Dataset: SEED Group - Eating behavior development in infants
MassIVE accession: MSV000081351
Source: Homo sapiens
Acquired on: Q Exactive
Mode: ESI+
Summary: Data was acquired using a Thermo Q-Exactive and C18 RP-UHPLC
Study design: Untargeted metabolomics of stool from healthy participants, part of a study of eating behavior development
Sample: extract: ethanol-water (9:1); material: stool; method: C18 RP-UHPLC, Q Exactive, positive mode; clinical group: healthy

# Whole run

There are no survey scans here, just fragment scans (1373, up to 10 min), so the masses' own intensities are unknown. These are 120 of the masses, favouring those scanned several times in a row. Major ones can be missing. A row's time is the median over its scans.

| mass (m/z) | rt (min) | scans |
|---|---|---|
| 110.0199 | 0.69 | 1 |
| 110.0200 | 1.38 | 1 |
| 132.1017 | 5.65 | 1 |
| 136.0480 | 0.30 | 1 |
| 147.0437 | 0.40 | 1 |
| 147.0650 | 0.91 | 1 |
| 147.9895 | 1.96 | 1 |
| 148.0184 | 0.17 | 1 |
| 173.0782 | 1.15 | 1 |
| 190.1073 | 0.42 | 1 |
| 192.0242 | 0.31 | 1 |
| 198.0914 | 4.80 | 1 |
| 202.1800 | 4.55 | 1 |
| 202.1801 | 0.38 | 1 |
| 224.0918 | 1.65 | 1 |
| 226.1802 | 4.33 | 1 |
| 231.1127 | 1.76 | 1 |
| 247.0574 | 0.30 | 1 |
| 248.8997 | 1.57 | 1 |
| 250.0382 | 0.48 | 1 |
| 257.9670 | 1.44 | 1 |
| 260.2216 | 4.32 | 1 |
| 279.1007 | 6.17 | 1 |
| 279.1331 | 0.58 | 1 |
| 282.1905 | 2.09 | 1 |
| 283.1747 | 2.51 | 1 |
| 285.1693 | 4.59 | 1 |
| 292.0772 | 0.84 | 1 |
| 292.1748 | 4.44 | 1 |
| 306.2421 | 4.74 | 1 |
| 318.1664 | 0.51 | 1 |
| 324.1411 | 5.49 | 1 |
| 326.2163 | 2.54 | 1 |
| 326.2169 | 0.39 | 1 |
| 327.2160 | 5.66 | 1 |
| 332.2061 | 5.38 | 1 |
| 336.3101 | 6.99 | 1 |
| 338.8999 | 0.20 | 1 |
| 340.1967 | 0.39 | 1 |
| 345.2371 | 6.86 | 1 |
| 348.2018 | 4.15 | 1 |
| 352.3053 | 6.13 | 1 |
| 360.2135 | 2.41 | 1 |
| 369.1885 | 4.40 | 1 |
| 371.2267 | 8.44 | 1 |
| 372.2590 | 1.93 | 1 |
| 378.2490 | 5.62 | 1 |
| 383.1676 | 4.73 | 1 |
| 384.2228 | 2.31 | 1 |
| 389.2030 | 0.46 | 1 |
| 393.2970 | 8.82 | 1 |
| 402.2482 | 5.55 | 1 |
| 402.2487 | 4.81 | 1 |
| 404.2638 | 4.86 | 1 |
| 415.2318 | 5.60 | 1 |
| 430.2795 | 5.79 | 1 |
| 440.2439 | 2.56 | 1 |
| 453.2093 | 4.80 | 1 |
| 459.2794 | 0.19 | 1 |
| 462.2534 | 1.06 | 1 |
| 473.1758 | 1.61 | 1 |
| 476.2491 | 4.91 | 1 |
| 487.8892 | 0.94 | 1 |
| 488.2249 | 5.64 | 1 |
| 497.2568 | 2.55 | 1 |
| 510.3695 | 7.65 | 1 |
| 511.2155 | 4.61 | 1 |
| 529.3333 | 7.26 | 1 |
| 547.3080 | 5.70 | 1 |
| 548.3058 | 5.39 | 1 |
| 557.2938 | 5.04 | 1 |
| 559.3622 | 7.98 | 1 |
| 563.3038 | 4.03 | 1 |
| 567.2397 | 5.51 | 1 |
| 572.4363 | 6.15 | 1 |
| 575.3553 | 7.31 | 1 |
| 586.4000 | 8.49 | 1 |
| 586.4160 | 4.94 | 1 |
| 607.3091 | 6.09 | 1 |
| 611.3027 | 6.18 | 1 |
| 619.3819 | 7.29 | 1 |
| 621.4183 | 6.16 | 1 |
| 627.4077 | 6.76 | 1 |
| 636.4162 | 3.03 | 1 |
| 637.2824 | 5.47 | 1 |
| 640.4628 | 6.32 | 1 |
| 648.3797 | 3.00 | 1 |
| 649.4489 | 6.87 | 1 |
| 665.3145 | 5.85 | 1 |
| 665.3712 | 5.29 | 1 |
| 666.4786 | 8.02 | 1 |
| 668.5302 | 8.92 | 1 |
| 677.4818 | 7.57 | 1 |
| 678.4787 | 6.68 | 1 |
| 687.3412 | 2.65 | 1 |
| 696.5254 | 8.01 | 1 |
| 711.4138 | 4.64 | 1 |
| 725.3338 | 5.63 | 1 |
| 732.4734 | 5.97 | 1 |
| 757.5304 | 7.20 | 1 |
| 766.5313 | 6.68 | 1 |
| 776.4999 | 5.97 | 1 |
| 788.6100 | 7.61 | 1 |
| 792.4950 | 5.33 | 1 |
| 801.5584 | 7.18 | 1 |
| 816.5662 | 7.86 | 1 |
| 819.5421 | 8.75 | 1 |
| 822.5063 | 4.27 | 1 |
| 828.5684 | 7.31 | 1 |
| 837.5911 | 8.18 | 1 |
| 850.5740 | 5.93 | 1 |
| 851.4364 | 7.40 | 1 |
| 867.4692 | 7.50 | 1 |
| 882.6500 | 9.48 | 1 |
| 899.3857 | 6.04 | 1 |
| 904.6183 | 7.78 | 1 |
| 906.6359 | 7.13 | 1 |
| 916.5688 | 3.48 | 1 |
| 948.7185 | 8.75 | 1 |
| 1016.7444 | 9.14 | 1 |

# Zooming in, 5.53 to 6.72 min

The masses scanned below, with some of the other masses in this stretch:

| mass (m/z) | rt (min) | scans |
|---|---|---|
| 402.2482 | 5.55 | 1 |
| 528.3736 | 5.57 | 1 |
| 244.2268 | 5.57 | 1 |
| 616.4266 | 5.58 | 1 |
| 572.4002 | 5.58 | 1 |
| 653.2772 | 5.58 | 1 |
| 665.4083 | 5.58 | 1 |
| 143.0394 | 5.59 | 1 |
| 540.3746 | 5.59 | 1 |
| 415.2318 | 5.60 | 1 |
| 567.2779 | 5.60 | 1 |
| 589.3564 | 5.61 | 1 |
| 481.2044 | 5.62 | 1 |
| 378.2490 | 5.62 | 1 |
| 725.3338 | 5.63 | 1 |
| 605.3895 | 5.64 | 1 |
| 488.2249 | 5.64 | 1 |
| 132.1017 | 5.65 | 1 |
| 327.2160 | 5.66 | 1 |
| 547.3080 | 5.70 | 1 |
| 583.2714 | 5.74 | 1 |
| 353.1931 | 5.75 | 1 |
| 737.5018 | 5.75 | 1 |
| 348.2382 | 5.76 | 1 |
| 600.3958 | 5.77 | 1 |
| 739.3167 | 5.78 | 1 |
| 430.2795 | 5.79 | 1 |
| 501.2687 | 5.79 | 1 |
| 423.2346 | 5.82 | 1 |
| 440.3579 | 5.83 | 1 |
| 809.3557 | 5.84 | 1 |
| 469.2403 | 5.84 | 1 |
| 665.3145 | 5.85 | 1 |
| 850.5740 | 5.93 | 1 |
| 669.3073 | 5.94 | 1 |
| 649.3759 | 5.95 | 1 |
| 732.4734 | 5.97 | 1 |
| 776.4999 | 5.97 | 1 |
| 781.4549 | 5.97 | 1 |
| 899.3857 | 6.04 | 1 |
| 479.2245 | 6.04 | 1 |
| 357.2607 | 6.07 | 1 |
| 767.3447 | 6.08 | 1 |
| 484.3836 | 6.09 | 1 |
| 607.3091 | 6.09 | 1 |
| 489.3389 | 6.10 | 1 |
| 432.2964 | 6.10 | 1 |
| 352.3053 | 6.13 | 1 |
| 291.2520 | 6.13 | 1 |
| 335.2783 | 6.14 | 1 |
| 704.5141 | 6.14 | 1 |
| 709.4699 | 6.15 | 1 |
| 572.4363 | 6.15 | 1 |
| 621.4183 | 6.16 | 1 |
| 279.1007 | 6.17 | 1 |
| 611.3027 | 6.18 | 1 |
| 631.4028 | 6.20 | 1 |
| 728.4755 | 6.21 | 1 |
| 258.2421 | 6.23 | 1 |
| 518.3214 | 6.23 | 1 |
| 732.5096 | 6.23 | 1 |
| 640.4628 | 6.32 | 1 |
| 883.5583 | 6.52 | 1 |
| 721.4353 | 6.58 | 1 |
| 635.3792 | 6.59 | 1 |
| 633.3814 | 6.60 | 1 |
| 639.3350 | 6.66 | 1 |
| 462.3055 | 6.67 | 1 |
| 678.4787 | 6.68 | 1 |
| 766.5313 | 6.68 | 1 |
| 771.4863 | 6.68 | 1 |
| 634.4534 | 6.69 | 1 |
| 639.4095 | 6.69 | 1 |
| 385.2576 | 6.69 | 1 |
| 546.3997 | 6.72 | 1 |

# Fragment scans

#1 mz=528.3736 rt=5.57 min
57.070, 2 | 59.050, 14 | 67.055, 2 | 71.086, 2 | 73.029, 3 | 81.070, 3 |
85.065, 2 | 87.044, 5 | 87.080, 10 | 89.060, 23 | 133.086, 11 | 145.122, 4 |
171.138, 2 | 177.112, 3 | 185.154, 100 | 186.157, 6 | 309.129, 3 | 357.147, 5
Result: Likely formula C25H50O10 ([M+NH4]+, ion C25H54NO10+).
Structure candidates for C25H50O10 [M+NH4]+, most likely first:
  CCCCCCCCC(=O)OCCOCCOCCOCCOCCOCCOCCOCCO: 44%
  something else: 56%
Assigned peaks:
  185.154 = C11H21O2+
  89.060 = C4H9O2+
  87.080 = C5H11O+
  87.044 = C4H7O2+
  59.050 = C3H7O+

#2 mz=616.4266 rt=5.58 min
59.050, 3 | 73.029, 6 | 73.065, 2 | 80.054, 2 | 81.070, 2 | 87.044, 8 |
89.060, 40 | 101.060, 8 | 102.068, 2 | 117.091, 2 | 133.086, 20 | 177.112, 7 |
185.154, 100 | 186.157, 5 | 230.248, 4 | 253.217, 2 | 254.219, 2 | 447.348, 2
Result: Tentatively CCCCCCCCC(=O)OCCOCCOCCOCCOCCOCCOCCOCCOCCOCCO (C29H58O12, [M+NH4]+). Class: Fatty Acyls.
Structure candidates for C29H58O12 [M+NH4]+, most likely first:
  CCCCCCCCC(=O)OCCOCCOCCOCCOCCOCCOCCOCCOCCOCCO: 63%
  something else: 37%
Assigned peaks:
  185.154 = C11H21O2+
  101.060 = C5H9O2+
  89.060 = C4H9O2+
  87.044 = C4H7O2+
  73.029 = C3H5O2+

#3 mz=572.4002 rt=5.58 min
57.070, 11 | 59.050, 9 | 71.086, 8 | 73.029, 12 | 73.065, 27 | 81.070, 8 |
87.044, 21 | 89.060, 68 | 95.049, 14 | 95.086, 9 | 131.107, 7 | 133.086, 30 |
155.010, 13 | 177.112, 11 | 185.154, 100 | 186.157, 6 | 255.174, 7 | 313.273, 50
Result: Tentatively CCCCCCCCC(=O)OCCOCCOCCOCCOCCOCCOCCOCCOCCO (C27H54O11, [M+NH4]+). Class: Fatty Acyls.
Structure candidates for C27H54O11 [M+NH4]+, most likely first:
  CCCCCCCCC(=O)OCCOCCOCCOCCOCCOCCOCCOCCOCCO: 61%
  something else: 39%
Assigned peaks:
  313.273 = C19H37O3+
  255.174 = C18H23O+
  185.154 = C11H21O2+
  131.107 = C7H15O2+
  95.086 = C7H11+
  95.049 = C6H7O+
  89.060 = C4H9O2+
  87.044 = C4H7O2+
  81.070 = C6H9+
  73.065 = C4H9O+
  73.029 = C3H5O2+
  71.086 = C5H11+
  59.050 = C3H7O+
  57.070 = C4H9+

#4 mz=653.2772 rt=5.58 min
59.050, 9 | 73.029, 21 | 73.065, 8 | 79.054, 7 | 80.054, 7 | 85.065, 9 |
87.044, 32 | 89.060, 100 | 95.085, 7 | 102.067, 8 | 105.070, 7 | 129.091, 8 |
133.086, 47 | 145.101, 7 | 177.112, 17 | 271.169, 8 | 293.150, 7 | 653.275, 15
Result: Small ions: 145.101 C11H13+, 129.091 C7H13O2+, 105.070 C8H9+, 95.085 C7H11+, 89.060 C4H9O2+, 87.044 C4H7O2+, 85.065 C5H9O+, 79.054 C6H7+, 73.065 C4H9O+, 73.029 C3H5O2+, 59.050 C3H7O+. Candidate ion formulas, none certain: C32H45O14+, score 0.23; C25H50O17P+, score 0.19; C27H45N2O16+, score 0.16. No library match.

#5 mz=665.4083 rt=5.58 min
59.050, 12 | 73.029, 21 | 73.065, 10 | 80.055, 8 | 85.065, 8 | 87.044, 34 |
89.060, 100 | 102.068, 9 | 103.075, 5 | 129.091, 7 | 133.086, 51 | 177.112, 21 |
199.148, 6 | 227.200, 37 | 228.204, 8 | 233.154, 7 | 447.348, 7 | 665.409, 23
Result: Tentatively CCCCCCCCC(=O)OCCOCCOCCOCCOCCOCCOCCOCCOCCOCCOCCO (C31H62O13, [M+Na]+). Class: Fatty Acyls. This ion alone may not settle the call.
Assigned peaks:
  665.409 = C31H62NaO13+ (precursor)
  447.348 = C28H47O4+
  233.154 = C15H21O2+
  227.200 = C14H27O2+
  199.148 = C15H19+
  129.091 = C7H13O2+
  103.075 = C5H11O2+
  89.060 = C4H9O2+
  87.044 = C4H7O2+
  85.065 = C5H9O+
  73.065 = C4H9O+
  73.029 = C3H5O2+
  59.050 = C3H7O+

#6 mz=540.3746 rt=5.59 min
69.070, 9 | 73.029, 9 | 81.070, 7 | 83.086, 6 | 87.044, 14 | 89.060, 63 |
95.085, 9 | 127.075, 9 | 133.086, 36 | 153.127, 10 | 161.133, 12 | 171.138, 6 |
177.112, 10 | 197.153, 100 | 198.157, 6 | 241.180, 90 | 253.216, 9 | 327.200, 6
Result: Likely formula C26H50O10 ([M+NH4]+, ion C26H54NO10+).
Assigned peaks:
  327.200 = C14H31O8+
  253.216 = C16H29O2+
  241.180 = C14H25O3+
  197.153 = C12H21O2+
  171.138 = C10H19O2+
  161.133 = C12H17+
  153.127 = C10H17O+
  127.075 = C7H11O2+
  95.085 = C7H11+
  89.060 = C4H9O2+
  87.044 = C4H7O2+
  83.086 = C6H11+
  81.070 = C6H9+
  73.029 = C3H5O2+
  69.070 = C5H9+

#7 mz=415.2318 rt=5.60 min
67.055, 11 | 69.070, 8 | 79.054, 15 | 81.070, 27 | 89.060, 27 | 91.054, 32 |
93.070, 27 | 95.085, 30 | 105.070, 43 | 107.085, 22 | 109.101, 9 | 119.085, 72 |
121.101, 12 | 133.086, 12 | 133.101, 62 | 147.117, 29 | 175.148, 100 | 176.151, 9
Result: Likely formula C21H34O8 ([M+H]+, ion C21H35O8+).
Structure candidates for C21H34O8 [M+H]+, most likely first:
  CC(=O)OC(C)C=CC1=C(C)CC(OC2OC(CO)C(O)C(O)C2O)CC1(C)C (in silico): 11%
  something else: 89%
Assigned peaks:
  175.148 = C13H19+
  147.117 = C11H15+
  121.101 = C9H13+
  119.085 = C9H11+
  109.101 = C8H13+
  107.085 = C8H11+
  105.070 = C8H9+
  95.085 = C7H11+
  93.070 = C7H9+
  91.054 = C7H7+
  89.060 = C4H9O2+
  81.070 = C6H9+
  79.054 = C6H7+
  69.070 = C5H9+
  67.055 = C5H7+

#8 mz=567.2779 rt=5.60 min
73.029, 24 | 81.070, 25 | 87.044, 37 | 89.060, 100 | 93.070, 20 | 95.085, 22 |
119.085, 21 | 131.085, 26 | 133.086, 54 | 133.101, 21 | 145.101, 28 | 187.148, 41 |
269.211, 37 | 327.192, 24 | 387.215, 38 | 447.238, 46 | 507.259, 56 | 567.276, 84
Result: Likely formula C27H44O11 ([M+Na]+, ion C27H44NaO11+). This ion alone may not settle the call.
Assigned peaks:
  567.276 = C27H44NaO11+ (precursor)
  447.238 = C25H35O7+
  387.215 = C21H32NaO5+
  327.192 = C19H28NaO3+
  269.211 = C16H29O3+
  187.148 = C14H19+
  145.101 = C11H13+
  131.085 = C10H11+
  119.085 = C9H11+
  95.085 = C7H11+
  93.070 = C7H9+
  89.060 = C4H9O2+
  87.044 = C4H7O2+
  81.070 = C6H9+
  73.029 = C3H5O2+

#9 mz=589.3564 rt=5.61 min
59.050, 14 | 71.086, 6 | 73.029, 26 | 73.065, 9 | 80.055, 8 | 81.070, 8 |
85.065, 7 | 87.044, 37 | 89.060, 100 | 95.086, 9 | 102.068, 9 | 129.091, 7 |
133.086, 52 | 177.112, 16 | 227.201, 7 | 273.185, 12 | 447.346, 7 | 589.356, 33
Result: Likely formula C28H54O11 ([M+Na]+, ion C28H54NaO11+). This ion alone may not settle the call.
Assigned peaks:
  589.356 = C28H54NaO11+ (precursor)
  447.346 = C26H48NaO4+
  273.185 = C18H25O2+
  227.201 = C14H27O2+
  129.091 = C7H13O2+
  95.086 = C7H11+
  89.060 = C4H9O2+
  87.044 = C4H7O2+
  85.065 = C5H9O+
  81.070 = C6H9+
  73.065 = C4H9O+
  73.029 = C3H5O2+
  71.086 = C5H11+
  59.050 = C3H7O+

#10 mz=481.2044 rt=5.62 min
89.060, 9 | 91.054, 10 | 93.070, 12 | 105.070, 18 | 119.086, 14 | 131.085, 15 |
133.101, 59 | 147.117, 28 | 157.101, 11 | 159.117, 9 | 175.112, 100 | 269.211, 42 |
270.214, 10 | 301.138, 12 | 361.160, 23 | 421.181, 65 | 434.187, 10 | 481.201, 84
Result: Small ions: 159.117 C12H15+, 157.101 C12H13+, 147.117 C11H15+, 131.085 C10H11+, 119.086 C9H11+, 105.070 C8H9+, 93.070 C7H9+, 91.054 C7H7+, 89.060 C4H9O2+. Formula: undetermined. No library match.

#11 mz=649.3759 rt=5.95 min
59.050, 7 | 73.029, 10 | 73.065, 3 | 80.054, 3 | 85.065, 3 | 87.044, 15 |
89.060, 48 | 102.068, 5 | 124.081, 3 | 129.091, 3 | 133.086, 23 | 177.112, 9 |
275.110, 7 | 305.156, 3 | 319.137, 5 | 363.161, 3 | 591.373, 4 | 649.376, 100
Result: Likely formula C30H58O13 ([M+Na]+, ion C30H58NaO13+).
Structure candidates for C30H58O13 [M+Na]+, most likely first:
  CCCCCCCCCC(=O)OCCOCCOCCOCCOCCOCCOCCOCCOCCOCC(=O)O: 49%
  something else: 51%
Assigned peaks:
  649.376 = C30H58NaO13+ (precursor)
  363.161 = C14H28NaO9+
  319.137 = C12H24NaO8+
  305.156 = C12H26NaO7+
  275.110 = C10H20NaO7+
  129.091 = C7H13O2+
  89.060 = C4H9O2+
  87.044 = C4H7O2+
  85.065 = C5H9O+
  73.065 = C4H9O+
  73.029 = C3H5O2+
  59.050 = C3H7O+

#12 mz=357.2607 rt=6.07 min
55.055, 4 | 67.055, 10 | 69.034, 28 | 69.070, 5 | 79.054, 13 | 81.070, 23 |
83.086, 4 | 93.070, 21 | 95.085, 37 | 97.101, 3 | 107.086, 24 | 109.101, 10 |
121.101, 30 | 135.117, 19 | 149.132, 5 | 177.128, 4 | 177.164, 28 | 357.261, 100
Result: [M+Na]+ of C18H38O5; a weak lead is 2-[2-[2-(2-decoxyethoxy)ethoxy]ethoxy]ethanol, CCCCCCCCCCOCCOCCOCCOCCO or something close to it. Class: Organooxygen compounds. This ion alone may not settle the call.
Assigned peaks:
  357.261 = C18H38NaO5+ (precursor)
  177.164 = C13H21+
  177.128 = C12H17O+
  149.132 = C11H17+
  135.117 = C10H15+
  121.101 = C9H13+
  109.101 = C8H13+
  107.086 = C8H11+
  97.101 = C7H13+
  95.085 = C7H11+
  93.070 = C7H9+
  83.086 = C6H11+
  81.070 = C6H9+
  79.054 = C6H7+
  69.070 = C5H9+
  69.034 = C4H5O+
  67.055 = C5H7+
  55.055 = C4H7+

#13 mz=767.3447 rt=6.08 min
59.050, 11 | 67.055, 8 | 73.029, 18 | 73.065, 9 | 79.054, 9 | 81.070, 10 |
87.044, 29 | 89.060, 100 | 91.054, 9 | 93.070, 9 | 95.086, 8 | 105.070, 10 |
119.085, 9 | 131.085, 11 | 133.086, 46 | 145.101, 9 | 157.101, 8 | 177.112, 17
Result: Likely formula C36H56O16 ([M+Na]+, ion C36H56NaO16+). This ion alone may not settle the call.
Assigned peaks:
  157.101 = C12H13+
  145.101 = C11H13+
  131.085 = C10H11+
  119.085 = C9H11+
  105.070 = C8H9+
  95.086 = C7H11+
  93.070 = C7H9+
  91.054 = C7H7+
  89.060 = C4H9O2+
  87.044 = C4H7O2+
  81.070 = C6H9+
  79.054 = C6H7+
  73.065 = C4H9O+
  73.029 = C3H5O2+
  67.055 = C5H7+
  59.050 = C3H7O+

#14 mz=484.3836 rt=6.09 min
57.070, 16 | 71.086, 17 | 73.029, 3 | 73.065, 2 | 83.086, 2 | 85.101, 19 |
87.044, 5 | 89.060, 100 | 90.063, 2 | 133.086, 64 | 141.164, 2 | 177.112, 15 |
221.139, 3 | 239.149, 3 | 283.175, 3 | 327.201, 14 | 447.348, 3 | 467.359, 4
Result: [M+NH4]+ of C24H50O8; a weak lead is CCCCCCCCCCOCCOCCOCCOCCOCCOCCOCCO or something close to it. Class: Organooxygen compounds.
Assigned peaks:
  327.201 = C14H31O8+
  89.060 = C4H9O2+
  87.044 = C4H7O2+
  85.101 = C6H13+
  71.086 = C5H11+
  57.070 = C4H9+

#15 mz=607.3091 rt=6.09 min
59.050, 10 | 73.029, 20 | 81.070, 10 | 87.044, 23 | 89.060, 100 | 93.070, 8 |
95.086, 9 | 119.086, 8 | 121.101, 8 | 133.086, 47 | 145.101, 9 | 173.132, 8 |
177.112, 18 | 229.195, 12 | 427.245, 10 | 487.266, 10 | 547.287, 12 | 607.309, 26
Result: Best ion formula, uncertain: C30H48NaO11+. This ion alone may not settle the call.
Assigned peaks:
  607.309 = C30H48NaO11+ (precursor)
  547.287 = C28H44NaO9+ (C2H4O2 lost)
  427.245 = C24H36NaO5+
  229.195 = C17H25+
  173.132 = C13H17+
  145.101 = C11H13+
  121.101 = C9H13+
  119.086 = C9H11+
  95.086 = C7H11+
  93.070 = C7H9+
  89.060 = C4H9O2+
  87.044 = C4H7O2+
  81.070 = C6H9+
  73.029 = C3H5O2+
  59.050 = C3H7O+

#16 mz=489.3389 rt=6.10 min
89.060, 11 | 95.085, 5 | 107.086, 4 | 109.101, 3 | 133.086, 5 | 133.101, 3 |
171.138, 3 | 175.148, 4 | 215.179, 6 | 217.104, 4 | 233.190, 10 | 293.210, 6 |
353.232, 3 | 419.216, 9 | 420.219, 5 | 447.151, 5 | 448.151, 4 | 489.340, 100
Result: Comes out with scan 14, and together they fit one molecule, C24H50O8, as [M+NH4]+ there and [M+Na]+ here. From this scan alone: Small ions: 109.101 C8H13+, 107.086 C8H11+, 95.085 C7H11+, 89.060 C4H9O2+. Formula: undetermined. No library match.

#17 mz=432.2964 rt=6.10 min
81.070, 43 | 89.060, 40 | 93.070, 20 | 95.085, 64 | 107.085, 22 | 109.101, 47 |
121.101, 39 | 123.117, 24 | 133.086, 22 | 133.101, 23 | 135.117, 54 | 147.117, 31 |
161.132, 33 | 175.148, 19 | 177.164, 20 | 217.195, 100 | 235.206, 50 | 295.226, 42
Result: Likely formula C22H38O7 ([M+NH4]+, ion C22H42NO7+).
Assigned peaks:
  295.226 = C18H31O3+
  235.206 = C16H27O+
  217.195 = C16H25+
  177.164 = C13H21+
  175.148 = C13H19+
  161.132 = C12H17+
  147.117 = C11H15+
  135.117 = C10H15+
  123.117 = C9H15+
  121.101 = C9H13+
  109.101 = C8H13+
  107.085 = C8H11+
  95.085 = C7H11+
  93.070 = C7H9+
  89.060 = C4H9O2+
  81.070 = C6H9+

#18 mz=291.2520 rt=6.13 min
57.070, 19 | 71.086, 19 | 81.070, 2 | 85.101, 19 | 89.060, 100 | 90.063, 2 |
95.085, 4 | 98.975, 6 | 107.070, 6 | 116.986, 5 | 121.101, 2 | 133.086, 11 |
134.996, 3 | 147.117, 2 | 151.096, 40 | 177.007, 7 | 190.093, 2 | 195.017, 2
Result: [M+H]+ of C16H34O4; a weak lead is 2-[2-(2-decoxyethoxy)ethoxy]ethanol, CCCCCCCCCCOCCOCCOCCO or something close to it. Class: Organooxygen compounds.
Assigned peaks:
  151.096 = C6H15O4+
  107.070 = C4H11O3+
  85.101 = C6H13+
  71.086 = C5H11+
  57.070 = C4H9+

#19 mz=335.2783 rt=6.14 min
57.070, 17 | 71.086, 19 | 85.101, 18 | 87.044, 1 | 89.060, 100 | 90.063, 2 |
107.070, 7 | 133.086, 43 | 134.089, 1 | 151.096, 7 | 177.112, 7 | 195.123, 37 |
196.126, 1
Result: Comes out with scan 12, and together they fit one molecule, C18H38O5, as [M+Na]+ there and [M+H]+ here. [M+H]+ of C18H38O5; a weak lead is 2-[2-[2-(2-decoxyethoxy)ethoxy]ethoxy]ethanol, CCCCCCCCCCOCCOCCOCCOCCO or something close to it. Class: Organooxygen compounds.
Assigned peaks:
  195.123 = C8H19O5+
  151.096 = C6H15O4+
  107.070 = C4H11O3+
  85.101 = C6H13+
  71.086 = C5H11+
  57.070 = C4H9+

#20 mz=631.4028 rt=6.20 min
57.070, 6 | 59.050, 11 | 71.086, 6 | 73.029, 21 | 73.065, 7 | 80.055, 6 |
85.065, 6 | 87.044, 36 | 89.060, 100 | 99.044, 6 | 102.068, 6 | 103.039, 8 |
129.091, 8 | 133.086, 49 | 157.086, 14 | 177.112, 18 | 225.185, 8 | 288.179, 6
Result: Small ions: 157.086 C8H13O3+, 103.039 C4H7O3+, 99.044 C5H7O2+, 89.060 C4H9O2+, 87.044 C4H7O2+, 85.065 C5H9O+, 73.065 C4H9O+, 73.029 C3H5O2+, 71.086 C5H11+, 59.050 C3H7O+, 57.070 C4H9+. Candidate ion formulas, none certain: C33H59O11+, score 0.30. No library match.

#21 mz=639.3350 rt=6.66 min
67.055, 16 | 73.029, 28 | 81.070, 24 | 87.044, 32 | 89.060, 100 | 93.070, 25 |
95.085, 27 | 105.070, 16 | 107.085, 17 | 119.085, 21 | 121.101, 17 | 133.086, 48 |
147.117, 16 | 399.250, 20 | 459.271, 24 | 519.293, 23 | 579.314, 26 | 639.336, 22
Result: Precursor loses C2H4O2 to 579.314, C6H12O6 to 459.271. Small ions: 147.117 C11H15+, 121.101 C9H13+, 119.085 C9H11+, 107.085 C8H11+, 105.070 C8H9+, 95.085 C7H11+, 93.070 C7H9+, 89.060 C4H9O2+, 87.044 C4H7O2+, 81.070 C6H9+, 73.029 C3H5O2+, 67.055 C5H7+. Candidate ion formulas, none certain: C31H52NaO12+, score 0.20. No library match.

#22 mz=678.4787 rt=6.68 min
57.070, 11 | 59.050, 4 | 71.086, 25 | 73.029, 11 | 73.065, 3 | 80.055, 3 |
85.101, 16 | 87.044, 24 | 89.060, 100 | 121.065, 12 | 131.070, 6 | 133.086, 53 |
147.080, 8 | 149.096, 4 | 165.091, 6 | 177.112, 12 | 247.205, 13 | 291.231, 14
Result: [M+NH4]+ of C35H64O11; a weak lead is CCCCCCCCCc1ccc(OCCOCCOCCOCCOCCOCCOCCOCCOCCOCCO)cc1 or something close to it.
Structure candidates for C35H64O11 [M+NH4]+, most likely first:
  CCCCCCCCCc1ccc(OCCOCCOCCOCCOCCOCCOCCOCCOCCOCCO)cc1: 17%
  CCCCCCC(C)(C)c1ccc(OCCOCCOCCOCCOCCOCCOCCOCCOCCOCCO)cc1: 14%
  CC(C)CC(C)CC(C)c1ccc(OCCOCCOCCOCCOCCOCCOCCOCCOCCOCCO)cc1: 6%
  something else: 63%
Assigned peaks:
  291.231 = C19H31O2+
  247.205 = C17H27O+
  165.091 = C10H13O2+
  147.080 = C10H11O+
  131.070 = C6H11O3+
  121.065 = C8H9O+
  89.060 = C4H9O2+
  87.044 = C4H7O2+
  85.101 = C6H13+
  73.029 = C3H5O2+
  71.086 = C5H11+
  57.070 = C4H9+

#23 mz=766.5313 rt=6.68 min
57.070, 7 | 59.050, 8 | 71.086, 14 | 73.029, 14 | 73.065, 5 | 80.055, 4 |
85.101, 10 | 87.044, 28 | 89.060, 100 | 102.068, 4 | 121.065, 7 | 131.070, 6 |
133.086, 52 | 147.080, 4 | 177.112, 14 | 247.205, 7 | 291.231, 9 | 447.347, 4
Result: Tentatively CCCCCCCCCc1ccc(OCCOCCOCCOCCOCCOCCOCCOCCOCCOCCOCCOCCO)cc1 (C39H72O13, [M+NH4]+).
Structure candidates for C39H72O13 [M+NH4]+, most likely first:
  CCCCCCCCCc1ccc(OCCOCCOCCOCCOCCOCCOCCOCCOCCOCCOCCOCCO)cc1: 51%
  something else: 49%
Assigned peaks:
  291.231 = C19H31O2+
  247.205 = C17H27O+
  147.080 = C10H11O+
  131.070 = C6H11O3+
  121.065 = C8H9O+
  89.060 = C4H9O2+
  87.044 = C4H7O2+
  85.101 = C6H13+
  73.065 = C4H9O+
  73.029 = C3H5O2+
  71.086 = C5H11+
  59.050 = C3H7O+
  57.070 = C4H9+

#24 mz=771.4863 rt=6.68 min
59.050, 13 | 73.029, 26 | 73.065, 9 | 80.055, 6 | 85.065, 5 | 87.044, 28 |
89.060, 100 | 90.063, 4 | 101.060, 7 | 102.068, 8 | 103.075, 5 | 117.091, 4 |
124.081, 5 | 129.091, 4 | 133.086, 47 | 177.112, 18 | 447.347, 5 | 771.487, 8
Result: Elutes with scan 23, and together they fit one molecule, C39H72O13, as [M+NH4]+ there and [M+Na]+ here. The ion is then C39H72NaO13+.
Structure candidates for C39H72O13 [M+Na]+, most likely first:
  CCCCCCC(C)(C)c1ccc(OCCOCCOCCOCCOCCOCCOCCOCCOCCOCCOCCOCCO)cc1: 11%
  CCCCCCCCCc1ccc(OCCOCCOCCOCCOCCOCCOCCOCCOCCOCCOCCOCCO)cc1: 9%
  something else: 80%
Assigned peaks:
  771.487 = C39H72NaO13+ (precursor)
  129.091 = C7H13O2+
  117.091 = C6H13O2+
  103.075 = C5H11O2+
  101.060 = C5H9O2+
  89.060 = C4H9O2+
  87.044 = C4H7O2+
  85.065 = C5H9O+
  73.065 = C4H9O+
  73.029 = C3H5O2+
  59.050 = C3H7O+

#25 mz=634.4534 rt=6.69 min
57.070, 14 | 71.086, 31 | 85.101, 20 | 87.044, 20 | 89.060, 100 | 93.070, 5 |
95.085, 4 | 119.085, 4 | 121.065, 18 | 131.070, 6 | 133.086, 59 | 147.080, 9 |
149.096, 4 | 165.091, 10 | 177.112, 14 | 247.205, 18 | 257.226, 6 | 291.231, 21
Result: Nonoxynol-9, C33H60O10, [M+NH4]+, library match (level 2). SMILES C(COCCOCCOCCOc1ccc(CCCCCCCCC)cc1)OCCOCCOCCOCCOCCO. Compound class: Benzenoids > Phenol ethers.
Assigned peaks:
  291.231 = C19H31O2+ (piece *CCOCCOc1ccc(CCCCCCCCC)cc1)
  247.205 = C17H27O+ (piece *CCOc1ccc(CCCCCCCCC)cc1)
  165.091 = C10H13O2+
  149.096 = C10H13O+
  147.080 = C10H11O+
  131.070 = C6H11O3+
  121.065 = C8H9O+
  119.085 = C9H11+
  93.070 = C7H9+
  89.060 = C4H9O2+ (piece *CCOCCO)
  87.044 = C4H7O2+
  85.101 = C6H13+ (piece *CCCCCC)
  71.086 = C5H11+ (piece *CCCCC)
  57.070 = C4H9+ (piece *CCCC)

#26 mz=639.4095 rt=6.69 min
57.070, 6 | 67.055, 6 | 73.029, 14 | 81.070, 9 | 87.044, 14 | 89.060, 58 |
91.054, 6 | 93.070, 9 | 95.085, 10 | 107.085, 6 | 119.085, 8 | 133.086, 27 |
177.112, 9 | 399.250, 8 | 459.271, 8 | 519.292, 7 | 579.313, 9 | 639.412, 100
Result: Elutes with scan 25, and together they fit one molecule, C33H60O10, as [M+NH4]+ there and [M+Na]+ here. Without that clue: Best ion formula, uncertain: C35H59O10+. A better scan would help confirm this.
Assigned peaks:
  639.412 = C35H59O10+ (precursor)
  119.085 = C9H11+
  107.085 = C8H11+
  95.085 = C7H11+
  93.070 = C7H9+
  91.054 = C7H7+
  87.044 = C4H7O2+
  81.070 = C6H9+
  73.029 = C3H5O2+
  67.055 = C5H7+
  57.070 = C4H9+

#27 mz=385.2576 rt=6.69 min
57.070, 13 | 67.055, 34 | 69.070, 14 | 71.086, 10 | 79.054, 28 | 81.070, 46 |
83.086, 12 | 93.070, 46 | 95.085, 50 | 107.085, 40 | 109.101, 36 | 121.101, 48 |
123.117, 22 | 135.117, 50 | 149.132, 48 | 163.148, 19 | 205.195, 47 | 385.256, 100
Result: Likely formula C21H36O6 ([M+H]+, ion C21H37O6+).
Assigned peaks:
  385.256 = C21H37O6+ (precursor)
  205.195 = C15H25+
  163.148 = C12H19+
  149.132 = C11H17+
  135.117 = C10H15+
  123.117 = C9H15+
  121.101 = C9H13+
  109.101 = C8H13+
  107.085 = C8H11+
  95.085 = C7H11+
  93.070 = C7H9+
  83.086 = C6H11+
  81.070 = C6H9+
  79.054 = C6H7+
  71.086 = C5H11+
  69.070 = C5H9+
  67.055 = C5H7+
  57.070 = C4H9+

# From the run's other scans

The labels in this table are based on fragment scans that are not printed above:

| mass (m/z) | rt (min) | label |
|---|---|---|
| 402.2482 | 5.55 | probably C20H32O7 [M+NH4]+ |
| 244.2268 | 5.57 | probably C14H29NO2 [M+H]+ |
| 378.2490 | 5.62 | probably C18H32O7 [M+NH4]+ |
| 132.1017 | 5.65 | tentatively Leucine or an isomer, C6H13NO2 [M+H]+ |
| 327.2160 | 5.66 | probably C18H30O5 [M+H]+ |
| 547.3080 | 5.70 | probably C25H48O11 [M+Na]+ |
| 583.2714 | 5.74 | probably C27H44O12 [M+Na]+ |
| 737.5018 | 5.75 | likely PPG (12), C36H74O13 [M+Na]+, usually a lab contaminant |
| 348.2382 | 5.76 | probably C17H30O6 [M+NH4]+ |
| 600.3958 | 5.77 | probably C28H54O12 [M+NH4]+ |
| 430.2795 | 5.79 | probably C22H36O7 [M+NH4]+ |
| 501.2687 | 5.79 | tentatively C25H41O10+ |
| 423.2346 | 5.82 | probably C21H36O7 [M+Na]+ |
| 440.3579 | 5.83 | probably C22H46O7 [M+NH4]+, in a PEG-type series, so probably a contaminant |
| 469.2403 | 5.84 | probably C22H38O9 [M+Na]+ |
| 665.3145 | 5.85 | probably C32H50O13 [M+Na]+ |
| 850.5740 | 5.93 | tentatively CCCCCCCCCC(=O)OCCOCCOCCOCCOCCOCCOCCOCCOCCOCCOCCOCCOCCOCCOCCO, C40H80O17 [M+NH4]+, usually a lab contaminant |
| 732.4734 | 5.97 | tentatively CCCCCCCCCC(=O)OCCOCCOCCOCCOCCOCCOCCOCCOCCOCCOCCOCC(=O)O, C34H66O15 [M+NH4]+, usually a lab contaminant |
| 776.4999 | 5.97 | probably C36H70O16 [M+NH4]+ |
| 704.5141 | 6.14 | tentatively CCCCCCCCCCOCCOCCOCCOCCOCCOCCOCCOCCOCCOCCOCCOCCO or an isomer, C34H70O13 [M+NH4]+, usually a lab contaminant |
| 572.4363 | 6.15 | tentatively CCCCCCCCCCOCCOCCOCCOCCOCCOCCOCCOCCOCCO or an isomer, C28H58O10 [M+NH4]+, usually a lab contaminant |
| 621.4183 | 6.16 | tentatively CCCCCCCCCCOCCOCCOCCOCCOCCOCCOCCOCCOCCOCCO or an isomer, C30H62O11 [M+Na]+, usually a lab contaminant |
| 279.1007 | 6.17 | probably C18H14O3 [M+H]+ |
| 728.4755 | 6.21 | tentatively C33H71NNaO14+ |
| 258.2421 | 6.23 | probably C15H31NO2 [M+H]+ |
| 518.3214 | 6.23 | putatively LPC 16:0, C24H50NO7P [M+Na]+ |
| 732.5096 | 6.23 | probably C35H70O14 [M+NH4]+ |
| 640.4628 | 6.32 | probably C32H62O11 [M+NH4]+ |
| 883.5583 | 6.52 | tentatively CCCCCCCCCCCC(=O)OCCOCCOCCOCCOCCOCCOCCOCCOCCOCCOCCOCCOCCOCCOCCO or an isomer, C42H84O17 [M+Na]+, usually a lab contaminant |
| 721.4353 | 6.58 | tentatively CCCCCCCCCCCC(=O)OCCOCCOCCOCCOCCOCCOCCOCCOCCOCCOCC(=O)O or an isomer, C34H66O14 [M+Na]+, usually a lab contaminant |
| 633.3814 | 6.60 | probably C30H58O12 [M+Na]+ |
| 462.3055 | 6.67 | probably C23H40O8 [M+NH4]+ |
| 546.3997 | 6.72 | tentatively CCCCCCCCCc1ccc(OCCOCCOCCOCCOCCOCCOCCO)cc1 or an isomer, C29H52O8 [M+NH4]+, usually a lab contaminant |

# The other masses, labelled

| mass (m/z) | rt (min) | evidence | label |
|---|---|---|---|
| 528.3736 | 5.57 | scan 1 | probably C25H50O10 [M+NH4]+ |
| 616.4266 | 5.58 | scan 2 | tentatively CCCCCCCCC(=O)OCCOCCOCCOCCOCCOCCOCCOCCOCCOCCO, C29H58O12 [M+NH4]+, usually a lab contaminant |
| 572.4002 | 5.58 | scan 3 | tentatively CCCCCCCCC(=O)OCCOCCOCCOCCOCCOCCOCCOCCOCCO, C27H54O11 [M+NH4]+, usually a lab contaminant |
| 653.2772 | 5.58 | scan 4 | unassigned |
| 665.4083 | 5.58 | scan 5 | tentatively CCCCCCCCC(=O)OCCOCCOCCOCCOCCOCCOCCOCCOCCOCCOCCO, C31H62O13 [M+Na]+, usually a lab contaminant |
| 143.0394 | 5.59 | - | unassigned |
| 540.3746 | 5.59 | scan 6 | probably C26H50O10 [M+NH4]+ |
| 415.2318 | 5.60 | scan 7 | probably C21H34O8 [M+H]+ |
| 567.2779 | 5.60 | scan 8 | probably C27H44O11 [M+Na]+ |
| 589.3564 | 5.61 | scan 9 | probably C28H54O11 [M+Na]+ |
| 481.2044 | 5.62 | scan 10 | unassigned |
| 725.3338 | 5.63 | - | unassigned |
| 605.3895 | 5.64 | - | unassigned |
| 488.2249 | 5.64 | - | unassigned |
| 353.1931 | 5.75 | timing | probably [M+Na]+ of the molecule that gives 348.2382 (C17H30O6) |
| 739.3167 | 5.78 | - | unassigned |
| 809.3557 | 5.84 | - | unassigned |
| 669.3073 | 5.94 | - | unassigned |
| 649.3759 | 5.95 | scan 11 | probably C30H58O13 [M+Na]+, in a PEG-type series, so probably a contaminant |
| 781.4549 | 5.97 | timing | probably [M+Na]+ of the molecule that gives 776.4999 (C36H70O16) |
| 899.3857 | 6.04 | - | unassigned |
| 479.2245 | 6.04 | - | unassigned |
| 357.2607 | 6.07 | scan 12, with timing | probably [M+Na]+ of the molecule that gives 335.2783 (C18H38O5), usually a lab contaminant |
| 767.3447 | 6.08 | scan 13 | probably C36H56O16 [M+Na]+ |
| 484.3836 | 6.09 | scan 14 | tentatively CCCCCCCCCCOCCOCCOCCOCCOCCOCCOCCO or an isomer, C24H50O8 [M+NH4]+, usually a lab contaminant |
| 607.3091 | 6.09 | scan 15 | tentatively C30H48NaO11+ |
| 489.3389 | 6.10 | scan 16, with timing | probably [M+Na]+ of the molecule that gives 484.3836 (tentatively CCCCCCCCCCOCCOCCOCCOCCOCCOCCOCCO or an isomer), usually a lab contaminant |
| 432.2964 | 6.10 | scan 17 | probably C22H38O7 [M+NH4]+ |
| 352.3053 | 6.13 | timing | probably [M+NH4]+ of the molecule that gives 335.2783 (C18H38O5), usually a lab contaminant |
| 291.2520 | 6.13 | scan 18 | tentatively 2-[2-(2-decoxyethoxy)ethoxy]ethanol or an isomer, C16H34O4 [M+H]+, usually a lab contaminant |
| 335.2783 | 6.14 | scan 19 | tentatively 2-[2-[2-(2-decoxyethoxy)ethoxy]ethoxy]ethanol or an isomer, C18H38O5 [M+H]+, usually a lab contaminant |
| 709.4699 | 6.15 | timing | probably [M+Na]+ of the molecule that gives 704.5141 (C34H70O13), usually a lab contaminant |
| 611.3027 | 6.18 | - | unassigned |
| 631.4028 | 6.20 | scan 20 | unassigned |
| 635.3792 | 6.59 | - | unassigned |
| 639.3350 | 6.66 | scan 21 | unassigned |
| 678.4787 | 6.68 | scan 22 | tentatively CCCCCCCCCc1ccc(OCCOCCOCCOCCOCCOCCOCCOCCOCCOCCO)cc1 or an isomer, C35H64O11 [M+NH4]+, usually a lab contaminant |
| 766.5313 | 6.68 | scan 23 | tentatively CCCCCCCCCc1ccc(OCCOCCOCCOCCOCCOCCOCCOCCOCCOCCOCCOCCO)cc1, C39H72O13 [M+NH4]+, usually a lab contaminant |
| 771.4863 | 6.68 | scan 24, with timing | probably [M+Na]+ of the molecule that gives 766.5313 (C39H72O13), usually a lab contaminant |
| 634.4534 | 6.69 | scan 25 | putatively Nonoxynol-9, C33H60O10 [M+NH4]+, usually a lab contaminant |
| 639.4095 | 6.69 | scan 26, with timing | tentatively C35H59O10+, though it may just be [M+Na]+ of the molecule that gives 634.4534 (putatively Nonoxynol-9), usually a lab contaminant |
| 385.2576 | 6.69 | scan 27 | probably C21H36O6 [M+H]+ |

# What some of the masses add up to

- At 5.76 min, 2 masses probably come from one molecule, C17H30O6: 348.2382 [M+NH4]+ and 353.1931 [M+Na]+.
- At 5.97 min, 2 masses probably come from one molecule, C36H70O16: 776.4999 [M+NH4]+ and 781.4549 [M+Na]+.
- At 6.09 min, 2 masses probably come from one molecule, tentatively CCCCCCCCCCOCCOCCOCCOCCOCCOCCOCCO or an isomer (C24H50O8), usually a lab contaminant: 484.3836 [M+NH4]+ and 489.3389 [M+Na]+.
- At 6.14 min, 3 masses probably come from one molecule, tentatively 2-[2-[2-(2-decoxyethoxy)ethoxy]ethoxy]ethanol or an isomer (C18H38O5), usually a lab contaminant: 335.2783 [M+H]+, 357.2607 [M+Na]+ and 352.3053 [M+NH4]+.
- At 6.14 min, 2 masses probably come from one molecule, tentatively CCCCCCCCCCOCCOCCOCCOCCOCCOCCOCCOCCOCCOCCOCCOCCO or an isomer (C34H70O13), usually a lab contaminant: 704.5141 [M+NH4]+ and 709.4699 [M+Na]+.
- At 6.68 min, 2 masses probably come from one molecule, tentatively CCCCCCCCCc1ccc(OCCOCCOCCOCCOCCOCCOCCOCCOCCOCCOCCOCCO)cc1 (C39H72O13), usually a lab contaminant: 766.5313 [M+NH4]+ and 771.4863 [M+Na]+.